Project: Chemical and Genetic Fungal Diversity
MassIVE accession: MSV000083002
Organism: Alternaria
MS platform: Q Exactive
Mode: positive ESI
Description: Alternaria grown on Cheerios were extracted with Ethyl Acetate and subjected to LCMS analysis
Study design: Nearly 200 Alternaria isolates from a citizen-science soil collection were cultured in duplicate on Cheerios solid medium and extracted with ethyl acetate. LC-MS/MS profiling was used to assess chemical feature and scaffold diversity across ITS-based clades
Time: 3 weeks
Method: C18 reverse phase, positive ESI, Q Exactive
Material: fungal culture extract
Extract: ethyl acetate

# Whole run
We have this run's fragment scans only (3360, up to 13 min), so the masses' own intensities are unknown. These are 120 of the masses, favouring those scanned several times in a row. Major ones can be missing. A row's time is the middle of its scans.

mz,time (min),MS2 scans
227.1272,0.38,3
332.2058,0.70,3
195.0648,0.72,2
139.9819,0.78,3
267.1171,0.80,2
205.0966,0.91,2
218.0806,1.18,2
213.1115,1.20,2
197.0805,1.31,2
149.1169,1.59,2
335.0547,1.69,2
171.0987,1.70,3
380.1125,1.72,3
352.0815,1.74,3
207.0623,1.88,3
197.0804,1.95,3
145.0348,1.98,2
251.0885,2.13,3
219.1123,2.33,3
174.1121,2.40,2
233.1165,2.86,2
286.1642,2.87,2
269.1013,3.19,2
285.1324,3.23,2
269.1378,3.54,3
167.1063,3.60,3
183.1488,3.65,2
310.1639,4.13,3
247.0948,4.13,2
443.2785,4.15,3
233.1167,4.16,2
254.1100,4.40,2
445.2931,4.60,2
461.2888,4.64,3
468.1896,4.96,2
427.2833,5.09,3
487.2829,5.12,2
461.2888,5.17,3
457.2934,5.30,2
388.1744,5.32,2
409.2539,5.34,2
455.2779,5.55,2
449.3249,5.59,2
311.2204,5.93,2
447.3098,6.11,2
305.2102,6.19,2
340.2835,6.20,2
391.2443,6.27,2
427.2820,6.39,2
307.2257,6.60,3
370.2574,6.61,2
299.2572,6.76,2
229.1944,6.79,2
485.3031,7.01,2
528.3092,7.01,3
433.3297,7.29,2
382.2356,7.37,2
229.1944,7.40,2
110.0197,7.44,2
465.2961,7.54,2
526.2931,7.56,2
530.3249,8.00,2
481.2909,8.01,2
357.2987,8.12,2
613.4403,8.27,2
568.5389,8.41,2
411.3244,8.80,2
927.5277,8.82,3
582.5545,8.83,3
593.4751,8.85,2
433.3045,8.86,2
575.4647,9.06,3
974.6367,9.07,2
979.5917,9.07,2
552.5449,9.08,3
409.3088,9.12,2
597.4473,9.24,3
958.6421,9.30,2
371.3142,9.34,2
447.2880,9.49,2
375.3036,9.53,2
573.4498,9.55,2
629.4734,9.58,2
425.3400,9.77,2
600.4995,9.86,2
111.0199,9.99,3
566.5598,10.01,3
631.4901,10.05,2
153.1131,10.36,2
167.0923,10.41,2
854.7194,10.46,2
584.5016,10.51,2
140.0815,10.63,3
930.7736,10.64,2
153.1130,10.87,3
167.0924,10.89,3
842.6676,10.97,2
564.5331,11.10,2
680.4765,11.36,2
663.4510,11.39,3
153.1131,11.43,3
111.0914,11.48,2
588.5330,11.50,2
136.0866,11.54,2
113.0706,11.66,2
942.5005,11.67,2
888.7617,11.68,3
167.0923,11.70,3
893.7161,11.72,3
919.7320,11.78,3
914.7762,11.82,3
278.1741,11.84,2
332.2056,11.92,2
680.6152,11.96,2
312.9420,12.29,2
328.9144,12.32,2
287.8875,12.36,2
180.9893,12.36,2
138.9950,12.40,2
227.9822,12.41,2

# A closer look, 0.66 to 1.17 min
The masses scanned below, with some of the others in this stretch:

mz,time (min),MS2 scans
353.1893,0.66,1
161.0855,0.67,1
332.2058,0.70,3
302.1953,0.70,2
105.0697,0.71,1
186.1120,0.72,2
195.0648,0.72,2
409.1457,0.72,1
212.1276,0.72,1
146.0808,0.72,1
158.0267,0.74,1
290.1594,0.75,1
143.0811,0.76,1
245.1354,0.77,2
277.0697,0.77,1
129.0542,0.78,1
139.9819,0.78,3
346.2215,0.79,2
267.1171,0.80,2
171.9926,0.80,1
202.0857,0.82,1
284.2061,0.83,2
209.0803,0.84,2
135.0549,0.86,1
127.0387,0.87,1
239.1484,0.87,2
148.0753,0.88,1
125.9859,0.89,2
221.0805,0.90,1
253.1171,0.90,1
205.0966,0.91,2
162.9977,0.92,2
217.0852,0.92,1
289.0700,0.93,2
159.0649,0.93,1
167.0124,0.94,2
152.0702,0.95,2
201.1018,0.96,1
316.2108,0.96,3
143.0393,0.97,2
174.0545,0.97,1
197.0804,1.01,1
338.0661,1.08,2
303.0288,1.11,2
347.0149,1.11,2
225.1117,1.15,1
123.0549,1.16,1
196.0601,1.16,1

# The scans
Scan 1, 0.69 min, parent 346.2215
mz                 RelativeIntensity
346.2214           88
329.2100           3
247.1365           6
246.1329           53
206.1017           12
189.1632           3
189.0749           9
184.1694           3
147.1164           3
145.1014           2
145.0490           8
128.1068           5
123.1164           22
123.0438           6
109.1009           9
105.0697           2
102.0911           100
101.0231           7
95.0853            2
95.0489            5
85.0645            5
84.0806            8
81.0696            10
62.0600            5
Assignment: Ion C17H32NO6+, likely [M+H]+ of C17H31NO6; structure open. Confidence 0.99.
Possible structures for C17H31NO6 [M+H]+ (probability):
- CC1(C)CC(O)CC(C)(C)N1CCOC(=O)CCC(=O)OCCO (in silico): 0.16
- COC(=O)CC(OCCN1C(C)(C)CC(O)CC1(C)C)C(=O)OC: 0.03
- other: 0.81
Peak formulas, by exact mass:
- 62.0600 C2H8NO+
- 81.0696 C6H9+
- 84.0806 C5H10N+
- 85.0645 C5H9O+
- 95.0489 C6H7O+
- 101.0231 C4H5O3+
- 102.0911 C5H12NO+
- 109.1009 C8H13+
- 123.0438 C7H7O2+
- 123.1164 C9H15+
- 128.1068 C7H14NO+
- 145.0490 C6H9O4+
- 189.0749 C8H13O5+
- 206.1017 C8H16NO5+
- 246.1329 C11H20NO5+
- 346.2214 C17H32NO6+ precursor

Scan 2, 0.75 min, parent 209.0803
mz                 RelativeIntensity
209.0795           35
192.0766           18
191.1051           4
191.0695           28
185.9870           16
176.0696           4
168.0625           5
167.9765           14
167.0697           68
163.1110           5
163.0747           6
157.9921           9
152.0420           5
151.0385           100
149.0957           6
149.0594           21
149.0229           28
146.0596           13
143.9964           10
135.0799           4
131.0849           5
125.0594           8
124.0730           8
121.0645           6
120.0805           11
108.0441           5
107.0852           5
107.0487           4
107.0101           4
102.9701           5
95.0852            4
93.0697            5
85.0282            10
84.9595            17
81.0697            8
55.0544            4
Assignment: Formula only (level 4): ion C11H13O4+; adduct uncertain.
Peak formulas, by exact mass:
- 81.0697 C6H9+
- 85.0282 C4H5O2+
- 93.0697 C7H9+
- 107.0487 C7H7O+
- 107.0852 C8H11+
- 121.0645 C8H9O+
- 125.0594 C7H9O2+
- 131.0849 C10H11+
- 149.0229 C8H5O3+
- 149.0594 C9H9O2+
- 151.0385 C8H7O3+
- 163.0747 C10H11O2+
- 167.0697 C9H11O3+
- 191.0695 C11H11O3+
- 192.0766 C11H12O3+•
- 209.0795 C11H13O4+ precursor

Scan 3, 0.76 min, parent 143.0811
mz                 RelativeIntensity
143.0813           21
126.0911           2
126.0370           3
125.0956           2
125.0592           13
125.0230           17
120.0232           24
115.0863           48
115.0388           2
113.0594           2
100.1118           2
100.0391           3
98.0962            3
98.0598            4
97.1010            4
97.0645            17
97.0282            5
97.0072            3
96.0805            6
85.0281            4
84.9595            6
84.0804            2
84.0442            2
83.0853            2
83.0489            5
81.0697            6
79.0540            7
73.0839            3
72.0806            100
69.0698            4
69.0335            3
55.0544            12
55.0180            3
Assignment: Ion C6H11N2O2+, likely [M+H]+ of C6H10N2O2; structure open. Confidence 0.98.
Possible structures for C6H10N2O2 [M+H]+ (probability):
- AC1LGXVR, CC(C)C1NC(=O)NC1=O: 0.24
- other: 0.76
Peak formulas, by exact mass:
- 55.0544 C4H7+
- 72.0806 C4H10N+
- 83.0489 C5H7O+
- 85.0281 C4H5O2+
- 97.0282 C5H5O2+
- 98.0598 C5H8NO+
- 115.0863 C5H11N2O+
- 143.0813 C6H11N2O2+ precursor

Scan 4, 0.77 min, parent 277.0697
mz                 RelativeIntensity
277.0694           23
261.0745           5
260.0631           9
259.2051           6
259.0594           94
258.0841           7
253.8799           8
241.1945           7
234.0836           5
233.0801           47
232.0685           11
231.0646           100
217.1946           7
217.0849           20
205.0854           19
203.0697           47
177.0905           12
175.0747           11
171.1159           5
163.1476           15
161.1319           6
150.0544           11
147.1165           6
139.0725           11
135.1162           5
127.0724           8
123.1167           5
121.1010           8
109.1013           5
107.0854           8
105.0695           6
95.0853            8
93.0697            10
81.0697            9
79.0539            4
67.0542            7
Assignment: Ion C14H13O6+, likely [M+H]+ of C14H12O6; structure open. Confidence 0.95.
Peak formulas, by exact mass:
- 67.0542 C5H7+
- 79.0539 C6H7+
- 81.0697 C6H9+
- 93.0697 C7H9+
- 105.0695 C8H9+
- 175.0747 C11H11O2+
- 177.0905 C11H13O2+
- 203.0697 C12H11O3+
- 205.0854 C12H13O3+
- 231.0646 C13H11O4+
- 233.0801 C13H13O4+
- 259.0594 C14H11O5+
- 277.0694 C14H13O6+ precursor

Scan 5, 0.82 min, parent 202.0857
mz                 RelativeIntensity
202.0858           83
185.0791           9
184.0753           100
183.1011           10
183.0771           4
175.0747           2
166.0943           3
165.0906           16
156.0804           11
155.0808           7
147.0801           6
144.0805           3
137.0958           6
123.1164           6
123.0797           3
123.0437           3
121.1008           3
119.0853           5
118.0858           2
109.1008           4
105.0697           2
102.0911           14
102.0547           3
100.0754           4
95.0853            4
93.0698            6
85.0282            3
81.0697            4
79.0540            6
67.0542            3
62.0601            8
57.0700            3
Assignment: Precursor ion composition C12H12NO2+; no structure assigned.
Peak formulas, by exact mass:
- 79.0540 C6H7+
- 81.0697 C6H9+
- 93.0698 C7H9+
- 119.0853 C9H11+
- 147.0801 C10H11O+
- 156.0804 C11H10N+
- 184.0753 C12H10NO+
- 202.0858 C12H12NO2+ precursor

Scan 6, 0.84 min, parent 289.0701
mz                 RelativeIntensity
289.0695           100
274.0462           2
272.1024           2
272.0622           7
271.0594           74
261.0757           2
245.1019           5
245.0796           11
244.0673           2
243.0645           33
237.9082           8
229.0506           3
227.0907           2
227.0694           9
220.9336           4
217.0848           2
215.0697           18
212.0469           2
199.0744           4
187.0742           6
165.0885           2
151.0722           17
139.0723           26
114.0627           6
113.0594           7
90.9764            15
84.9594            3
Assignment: Ion C15H13O6+, likely [M+H]+ of C15H12O6; structure open. Confidence 0.96.
Possible structures for C15H12O6 [M+H]+ (probability):
- Dehydroaltenusin, COc1cc(O)c2c(c1)C1=CC(=O)C(O)=CC1(C)OC2=O: 0.30
- COc1cc(O)c2c(c1)C1(C=C(O)C(=O)C=C1C)OC2=O: 0.12
- Alterlactone, COc1cc(O)c2c(c1)-c1cc(O)c(O)cc1COC2=O: 0.07
- COc1cc(O)c2c(c1)C(=O)C1=C(C(=O)OC(C)C1)C2=O: 0.03
- other: 0.48
Peak formulas, by exact mass:
- 187.0742 C12H11O2+
- 199.0744 C13H11O2+
- 215.0697 C13H11O3+
- 227.0694 C14H11O3+
- 243.0645 C14H11O4+
- 245.0796 C14H13O4+
- 271.0594 C15H11O5+
- 289.0695 C15H13O6+ precursor

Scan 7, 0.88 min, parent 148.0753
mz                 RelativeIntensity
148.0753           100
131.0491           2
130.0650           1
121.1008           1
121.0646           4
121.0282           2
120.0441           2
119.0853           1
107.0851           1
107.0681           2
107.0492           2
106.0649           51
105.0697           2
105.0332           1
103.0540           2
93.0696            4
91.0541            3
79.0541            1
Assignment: Composition C9H10NO+; not identified further. Confidence 1.00.
Peak formulas, by exact mass:
- 91.0541 C7H7+
- 93.0696 C7H9+
- 103.0540 C8H7+
- 106.0649 C7H8N+
- 121.0646 C8H9O+
- 148.0753 C9H10NO+ precursor

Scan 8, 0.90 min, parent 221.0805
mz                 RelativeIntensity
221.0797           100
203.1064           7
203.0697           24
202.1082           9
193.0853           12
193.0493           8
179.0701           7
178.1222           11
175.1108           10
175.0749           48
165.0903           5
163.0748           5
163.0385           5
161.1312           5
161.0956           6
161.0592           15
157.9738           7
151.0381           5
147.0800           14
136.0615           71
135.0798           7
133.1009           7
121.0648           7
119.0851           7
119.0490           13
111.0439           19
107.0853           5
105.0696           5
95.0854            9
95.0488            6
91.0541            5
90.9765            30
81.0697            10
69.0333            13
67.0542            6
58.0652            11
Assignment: Composition C12H13O4+; not identified further. Confidence 1.00.
Peak formulas, by exact mass:
- 67.0542 C5H7+
- 69.0333 C4H5O+
- 81.0697 C6H9+
- 91.0541 C7H7+
- 95.0488 C6H7O+
- 105.0696 C8H9+
- 107.0853 C8H11+
- 111.0439 C6H7O2+
- 119.0490 C8H7O+
- 119.0851 C9H11+
- 121.0648 C8H9O+
- 133.1009 C10H13+
- 135.0798 C9H11O+
- 147.0800 C10H11O+
- 151.0381 C8H7O3+
- 161.0592 C10H9O2+
- 163.0385 C9H7O3+
- 163.0748 C10H11O2+
- 165.0903 C10H13O2+
- 175.0749 C11H11O2+
- 179.0701 C10H11O3+
- 193.0493 C10H9O4+
- 193.0853 C11H13O3+
- 203.0697 C12H11O3+
- 221.0797 C12H13O4+ precursor

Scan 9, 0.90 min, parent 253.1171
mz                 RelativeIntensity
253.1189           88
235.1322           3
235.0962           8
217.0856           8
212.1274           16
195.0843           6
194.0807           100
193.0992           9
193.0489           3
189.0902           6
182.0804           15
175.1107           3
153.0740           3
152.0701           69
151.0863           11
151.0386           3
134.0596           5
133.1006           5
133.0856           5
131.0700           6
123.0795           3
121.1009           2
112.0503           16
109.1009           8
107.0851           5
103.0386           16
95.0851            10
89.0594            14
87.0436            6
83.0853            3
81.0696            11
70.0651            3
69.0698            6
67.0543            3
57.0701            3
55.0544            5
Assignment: Ion C12H17N2O4+, likely [M+H]+ of C12H16N2O4; structure open. Confidence 0.89.
Possible structures for C12H16N2O4 [M+H]+ (probability):
- CC(=O)NCc1c(COC(C)=O)cnc(C)c1O (in silico): 0.09
- N-[[3-(acetamidomethoxy)phenoxy]methyl]acetamide, CC(=O)NCOc1cccc(OCNC(C)=O)c1: 0.04
- COC(=O)C1(NC(C)=O)CC(C)C(C)=C(C#N)O1: 0.03
- other: 0.84
Peak formulas, by exact mass:
- 55.0544 C4H7+
- 69.0698 C5H9+
- 81.0696 C6H9+
- 87.0436 C4H7O2+
- 89.0594 C4H9O2+
- 95.0851 C7H11+
- 103.0386 C4H7O3+
- 107.0851 C8H11+
- 109.1009 C8H13+
- 131.0700 C6H11O3+
- 133.0856 C6H13O3+
- 133.1006 C10H13+
- 134.0596 C8H8NO+
- 151.0863 C8H11N2O+
- 152.0701 C8H10NO2+
- 182.0804 C9H12NO3+
- 194.0807 C10H12NO3+
- 253.1189 C12H17N2O4+ precursor

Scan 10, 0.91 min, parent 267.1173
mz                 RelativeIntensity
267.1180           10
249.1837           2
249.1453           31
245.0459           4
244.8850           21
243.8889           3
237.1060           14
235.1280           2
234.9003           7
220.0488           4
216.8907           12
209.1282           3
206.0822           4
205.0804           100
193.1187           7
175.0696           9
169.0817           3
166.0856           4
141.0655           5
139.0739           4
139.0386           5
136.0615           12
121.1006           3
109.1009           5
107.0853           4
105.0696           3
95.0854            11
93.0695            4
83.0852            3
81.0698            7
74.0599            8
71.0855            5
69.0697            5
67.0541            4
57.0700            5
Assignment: Tentative composition C8H16N6NaO3+. This scan alone may not settle the call. Confidence 0.73.
Possible structures for C8H16N6O3 [M+Na]+ (probability):
- COCN(COC)c1nc(N)nc(NCO)n1: 0.29
- COCNc1nc(NCO)nc(NCOC)n1: 0.06
- COCNc1nc(N)nc(N(CO)COC)n1: 0.03
- other: 0.62
Peak formulas, by exact mass:
- 57.0700 C4H9+
- 74.0599 C3H8NO+
- 136.0615 C5H6N5+
- 141.0655 C6H9N2O2+
- 193.1187 C8H13N6+
- 205.0804 C6H10N6NaO+
- 237.1060 C7H14N6NaO2+
- 267.1180 C8H16N6NaO3+ precursor

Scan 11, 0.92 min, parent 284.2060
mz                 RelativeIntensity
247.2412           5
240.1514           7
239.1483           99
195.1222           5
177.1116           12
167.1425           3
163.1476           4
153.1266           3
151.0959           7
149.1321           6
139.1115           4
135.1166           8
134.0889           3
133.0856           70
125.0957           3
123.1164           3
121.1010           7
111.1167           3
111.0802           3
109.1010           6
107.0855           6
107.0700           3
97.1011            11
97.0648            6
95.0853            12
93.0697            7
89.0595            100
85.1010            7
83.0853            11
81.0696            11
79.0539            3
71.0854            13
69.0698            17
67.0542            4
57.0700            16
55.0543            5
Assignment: Ion C12H30NO6+, likely [M+NH4]+ of C12H26O6; structure open. Confidence 0.86.
Possible structures for C12H26O6 [M+NH4]+ (probability):
- 3,6,9,12,15-Pentaoxaheptadecan-1-ol, CCOCCOCCOCCOCCOCCO: 0.11
- other: 0.89
Peak formulas, by exact mass:
- 55.0543 C4H7+
- 57.0700 C4H9+
- 67.0542 C5H7+
- 69.0698 C5H9+
- 71.0854 C5H11+
- 81.0696 C6H9+
- 83.0853 C6H11+
- 85.1010 C6H13+
- 89.0595 C4H9O2+
- 93.0697 C7H9+
- 95.0853 C7H11+
- 97.0648 C6H9O+
- 97.1011 C7H13+
- 107.0855 C8H11+
- 109.1010 C8H13+
- 133.0856 C6H13O3+
- 135.1166 C10H15+
- 149.1321 C11H17+
- 151.0959 C6H15O4+
- 195.1222 C8H19O5+
- 239.1483 C10H23O6+

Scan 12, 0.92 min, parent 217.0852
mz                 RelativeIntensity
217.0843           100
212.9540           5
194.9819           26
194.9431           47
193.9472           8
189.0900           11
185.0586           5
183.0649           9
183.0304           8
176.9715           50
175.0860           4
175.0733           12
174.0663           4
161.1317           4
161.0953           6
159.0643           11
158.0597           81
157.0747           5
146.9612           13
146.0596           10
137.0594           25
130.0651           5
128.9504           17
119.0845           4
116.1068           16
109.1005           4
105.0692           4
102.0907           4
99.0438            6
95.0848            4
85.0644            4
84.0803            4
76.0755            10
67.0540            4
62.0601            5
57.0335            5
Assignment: Composition C13H13O3+; not identified further. Another ion of the same compound would help confirm this. Some main peaks are unassigned, so the spectrum may be mixed.

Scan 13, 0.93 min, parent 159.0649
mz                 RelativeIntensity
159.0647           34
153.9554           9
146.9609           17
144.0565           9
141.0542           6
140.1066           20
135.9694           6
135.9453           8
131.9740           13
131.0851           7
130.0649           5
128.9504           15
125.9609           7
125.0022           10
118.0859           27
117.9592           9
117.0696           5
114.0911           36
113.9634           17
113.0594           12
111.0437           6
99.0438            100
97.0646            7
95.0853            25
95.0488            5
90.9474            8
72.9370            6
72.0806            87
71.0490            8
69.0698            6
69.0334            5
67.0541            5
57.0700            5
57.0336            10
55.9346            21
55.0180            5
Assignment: Ion C7H11O4+, likely [M+H]+ of C7H10O4; structure open.

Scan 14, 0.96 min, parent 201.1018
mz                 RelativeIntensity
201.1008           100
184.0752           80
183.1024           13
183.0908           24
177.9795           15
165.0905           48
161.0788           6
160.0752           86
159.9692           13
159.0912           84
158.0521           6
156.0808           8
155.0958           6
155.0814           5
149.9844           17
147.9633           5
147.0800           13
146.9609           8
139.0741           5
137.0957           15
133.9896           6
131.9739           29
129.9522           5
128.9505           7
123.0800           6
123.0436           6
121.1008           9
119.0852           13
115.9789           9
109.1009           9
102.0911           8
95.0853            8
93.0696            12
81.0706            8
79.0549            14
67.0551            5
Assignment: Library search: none. Candidate ion formulas, none certain: C12H13N2O+, score 0.94. The first would be C12H12N2O as [M+H]+. If C12H13N2O+: peaks explained: 184.0752 C12H10NO+, 183.0908 C12H11N2+, 160.0752 C10H10NO+, 159.0912 C10H11N2+, 156.0808 C11H10N+, 147.0800 C10H11O+, 123.0800 C8H11O+, 119.0852 C9H11+, 93.0696 C7H9+, 81.0706 C6H9+, 79.0549 C6H7+. Mass differences fit NH3 to 184.0752, H2O to 183.0908, C2H2O to 159.0912.

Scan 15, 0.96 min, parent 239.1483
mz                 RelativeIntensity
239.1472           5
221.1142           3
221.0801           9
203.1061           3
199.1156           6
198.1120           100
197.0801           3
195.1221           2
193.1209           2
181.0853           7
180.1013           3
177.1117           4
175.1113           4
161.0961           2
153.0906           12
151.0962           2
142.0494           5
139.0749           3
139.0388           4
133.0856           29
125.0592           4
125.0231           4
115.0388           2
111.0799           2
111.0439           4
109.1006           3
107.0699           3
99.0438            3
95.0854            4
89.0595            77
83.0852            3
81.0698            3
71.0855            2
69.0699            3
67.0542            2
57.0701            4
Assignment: Tentative composition C10H23O6+. Confidence 0.89.
Peak formulas, by exact mass:
- 89.0595 C4H9O2+
- 95.0854 C7H11+
- 125.0592 C7H9O2+
- 133.0856 C6H13O3+
- 153.0906 C9H13O2+
- 239.1472 C10H23O6+ precursor

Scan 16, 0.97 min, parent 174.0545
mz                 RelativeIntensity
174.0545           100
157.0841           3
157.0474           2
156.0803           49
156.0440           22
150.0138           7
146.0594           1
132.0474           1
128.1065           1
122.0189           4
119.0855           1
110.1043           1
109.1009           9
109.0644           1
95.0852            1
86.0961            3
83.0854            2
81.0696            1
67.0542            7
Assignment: Ion C10H8NO2+, likely [M+H]+ of C10H7NO2; structure open.

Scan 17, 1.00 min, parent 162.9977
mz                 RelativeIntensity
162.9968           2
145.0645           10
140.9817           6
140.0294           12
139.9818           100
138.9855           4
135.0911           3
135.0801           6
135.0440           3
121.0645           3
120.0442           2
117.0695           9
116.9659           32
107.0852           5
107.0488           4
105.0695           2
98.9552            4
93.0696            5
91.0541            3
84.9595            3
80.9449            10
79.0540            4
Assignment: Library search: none. No confident formula.

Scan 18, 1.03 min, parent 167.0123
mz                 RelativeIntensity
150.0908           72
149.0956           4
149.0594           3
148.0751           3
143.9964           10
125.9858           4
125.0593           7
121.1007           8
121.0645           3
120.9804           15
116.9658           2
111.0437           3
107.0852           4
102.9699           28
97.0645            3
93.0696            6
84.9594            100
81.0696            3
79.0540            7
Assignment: Likely calcium adduct ion: CaC5H7N2O2+. This scan alone may not settle the call. Confidence 0.87.

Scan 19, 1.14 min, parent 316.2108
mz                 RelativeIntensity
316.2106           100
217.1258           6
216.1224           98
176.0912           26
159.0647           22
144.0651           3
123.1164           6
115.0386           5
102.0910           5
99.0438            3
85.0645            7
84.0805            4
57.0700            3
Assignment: Tentatively COC(=O)CCC(=O)OCCN1C(C)(C)CC(O)CC1(C)C (C16H29NO5, [M+H]+). Confidence 0.66.
Possible structures for C16H29NO5 [M+H]+ (probability):
- COC(=O)CCC(=O)OCCN1C(C)(C)CC(O)CC1(C)C: 0.66
- C=C(CC(=O)OC)OOCCN1C(C)(C)CC(O)CC1(C)C: 0.06
- COC(=O)CCC(=O)OCCN1C(C)(C)CCC(O)C1(C)C: 0.03
- other: 0.25
Peak formulas, by exact mass:
- 84.0805 C5H10N+
- 85.0645 C5H9O+
- 102.0910 C5H12NO+
- 115.0386 C5H7O3+
- 123.1164 C9H15+
- 159.0647 C7H11O4+
- 176.0912 C7H14NO4+
- 216.1224 C10H18NO4+
- 316.2106 C16H30NO5+ precursor

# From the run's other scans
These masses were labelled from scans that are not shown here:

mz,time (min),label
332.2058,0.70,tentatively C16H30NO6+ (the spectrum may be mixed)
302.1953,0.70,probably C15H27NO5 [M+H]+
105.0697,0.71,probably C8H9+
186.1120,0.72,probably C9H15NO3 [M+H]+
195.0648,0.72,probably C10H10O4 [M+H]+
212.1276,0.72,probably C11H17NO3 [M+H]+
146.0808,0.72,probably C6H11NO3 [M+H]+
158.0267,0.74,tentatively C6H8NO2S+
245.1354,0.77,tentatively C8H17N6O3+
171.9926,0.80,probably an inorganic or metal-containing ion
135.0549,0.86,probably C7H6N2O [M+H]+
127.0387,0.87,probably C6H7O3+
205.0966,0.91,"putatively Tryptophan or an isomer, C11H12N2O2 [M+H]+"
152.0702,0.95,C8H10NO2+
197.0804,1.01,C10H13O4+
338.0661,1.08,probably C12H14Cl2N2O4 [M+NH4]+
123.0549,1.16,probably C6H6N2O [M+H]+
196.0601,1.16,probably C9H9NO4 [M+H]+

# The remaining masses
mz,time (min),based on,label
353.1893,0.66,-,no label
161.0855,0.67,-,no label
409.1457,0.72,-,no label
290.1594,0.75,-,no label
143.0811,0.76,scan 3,probably C6H10N2O2 [M+H]+
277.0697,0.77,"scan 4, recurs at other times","probably C14H12O6 [M+H]+ (perhaps background, or a peak's tail)"
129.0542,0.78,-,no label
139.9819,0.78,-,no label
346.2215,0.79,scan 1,probably C17H31NO6 [M+H]+
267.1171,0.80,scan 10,tentatively C8H16N6NaO3+
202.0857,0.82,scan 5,C12H12NO2+
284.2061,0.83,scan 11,probably C12H26O6 [M+NH4]+
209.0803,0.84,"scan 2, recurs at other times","C11H13O4+ (perhaps background, or a peak's tail)"
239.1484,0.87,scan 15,tentatively C10H23O6+
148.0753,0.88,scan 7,C9H10NO+
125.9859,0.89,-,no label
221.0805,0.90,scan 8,C12H13O4+
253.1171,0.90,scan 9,probably C12H16N2O4 [M+H]+
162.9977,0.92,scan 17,no label
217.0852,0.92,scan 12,probably C13H13O3+ (the spectrum may be mixed)
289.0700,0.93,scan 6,probably C15H12O6 [M+H]+
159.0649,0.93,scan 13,probably C7H10O4 [M+H]+
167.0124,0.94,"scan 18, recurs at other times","probably a calcium adduct ion (perhaps background, or a peak's tail)"
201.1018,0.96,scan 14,no label
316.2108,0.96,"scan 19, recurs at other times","tentatively COC(=O)CCC(=O)OCCN1C(C)(C)CC(O)CC1(C)C, C16H29NO5 [M+H]+, usually a lab contaminant (perhaps background, or a peak's tail)"
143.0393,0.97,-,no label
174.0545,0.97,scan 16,probably C10H7NO2 [M+H]+
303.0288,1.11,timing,probably [M+H-H2O]+ of the molecule that gives 338.0661 (C12H14Cl2N2O4)
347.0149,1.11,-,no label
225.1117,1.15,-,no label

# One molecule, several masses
- At 1.08 min, 2 masses probably come from one molecule, C12H14Cl2N2O4: 338.0661 [M+NH4]+ and 303.0288 [M+H-H2O]+.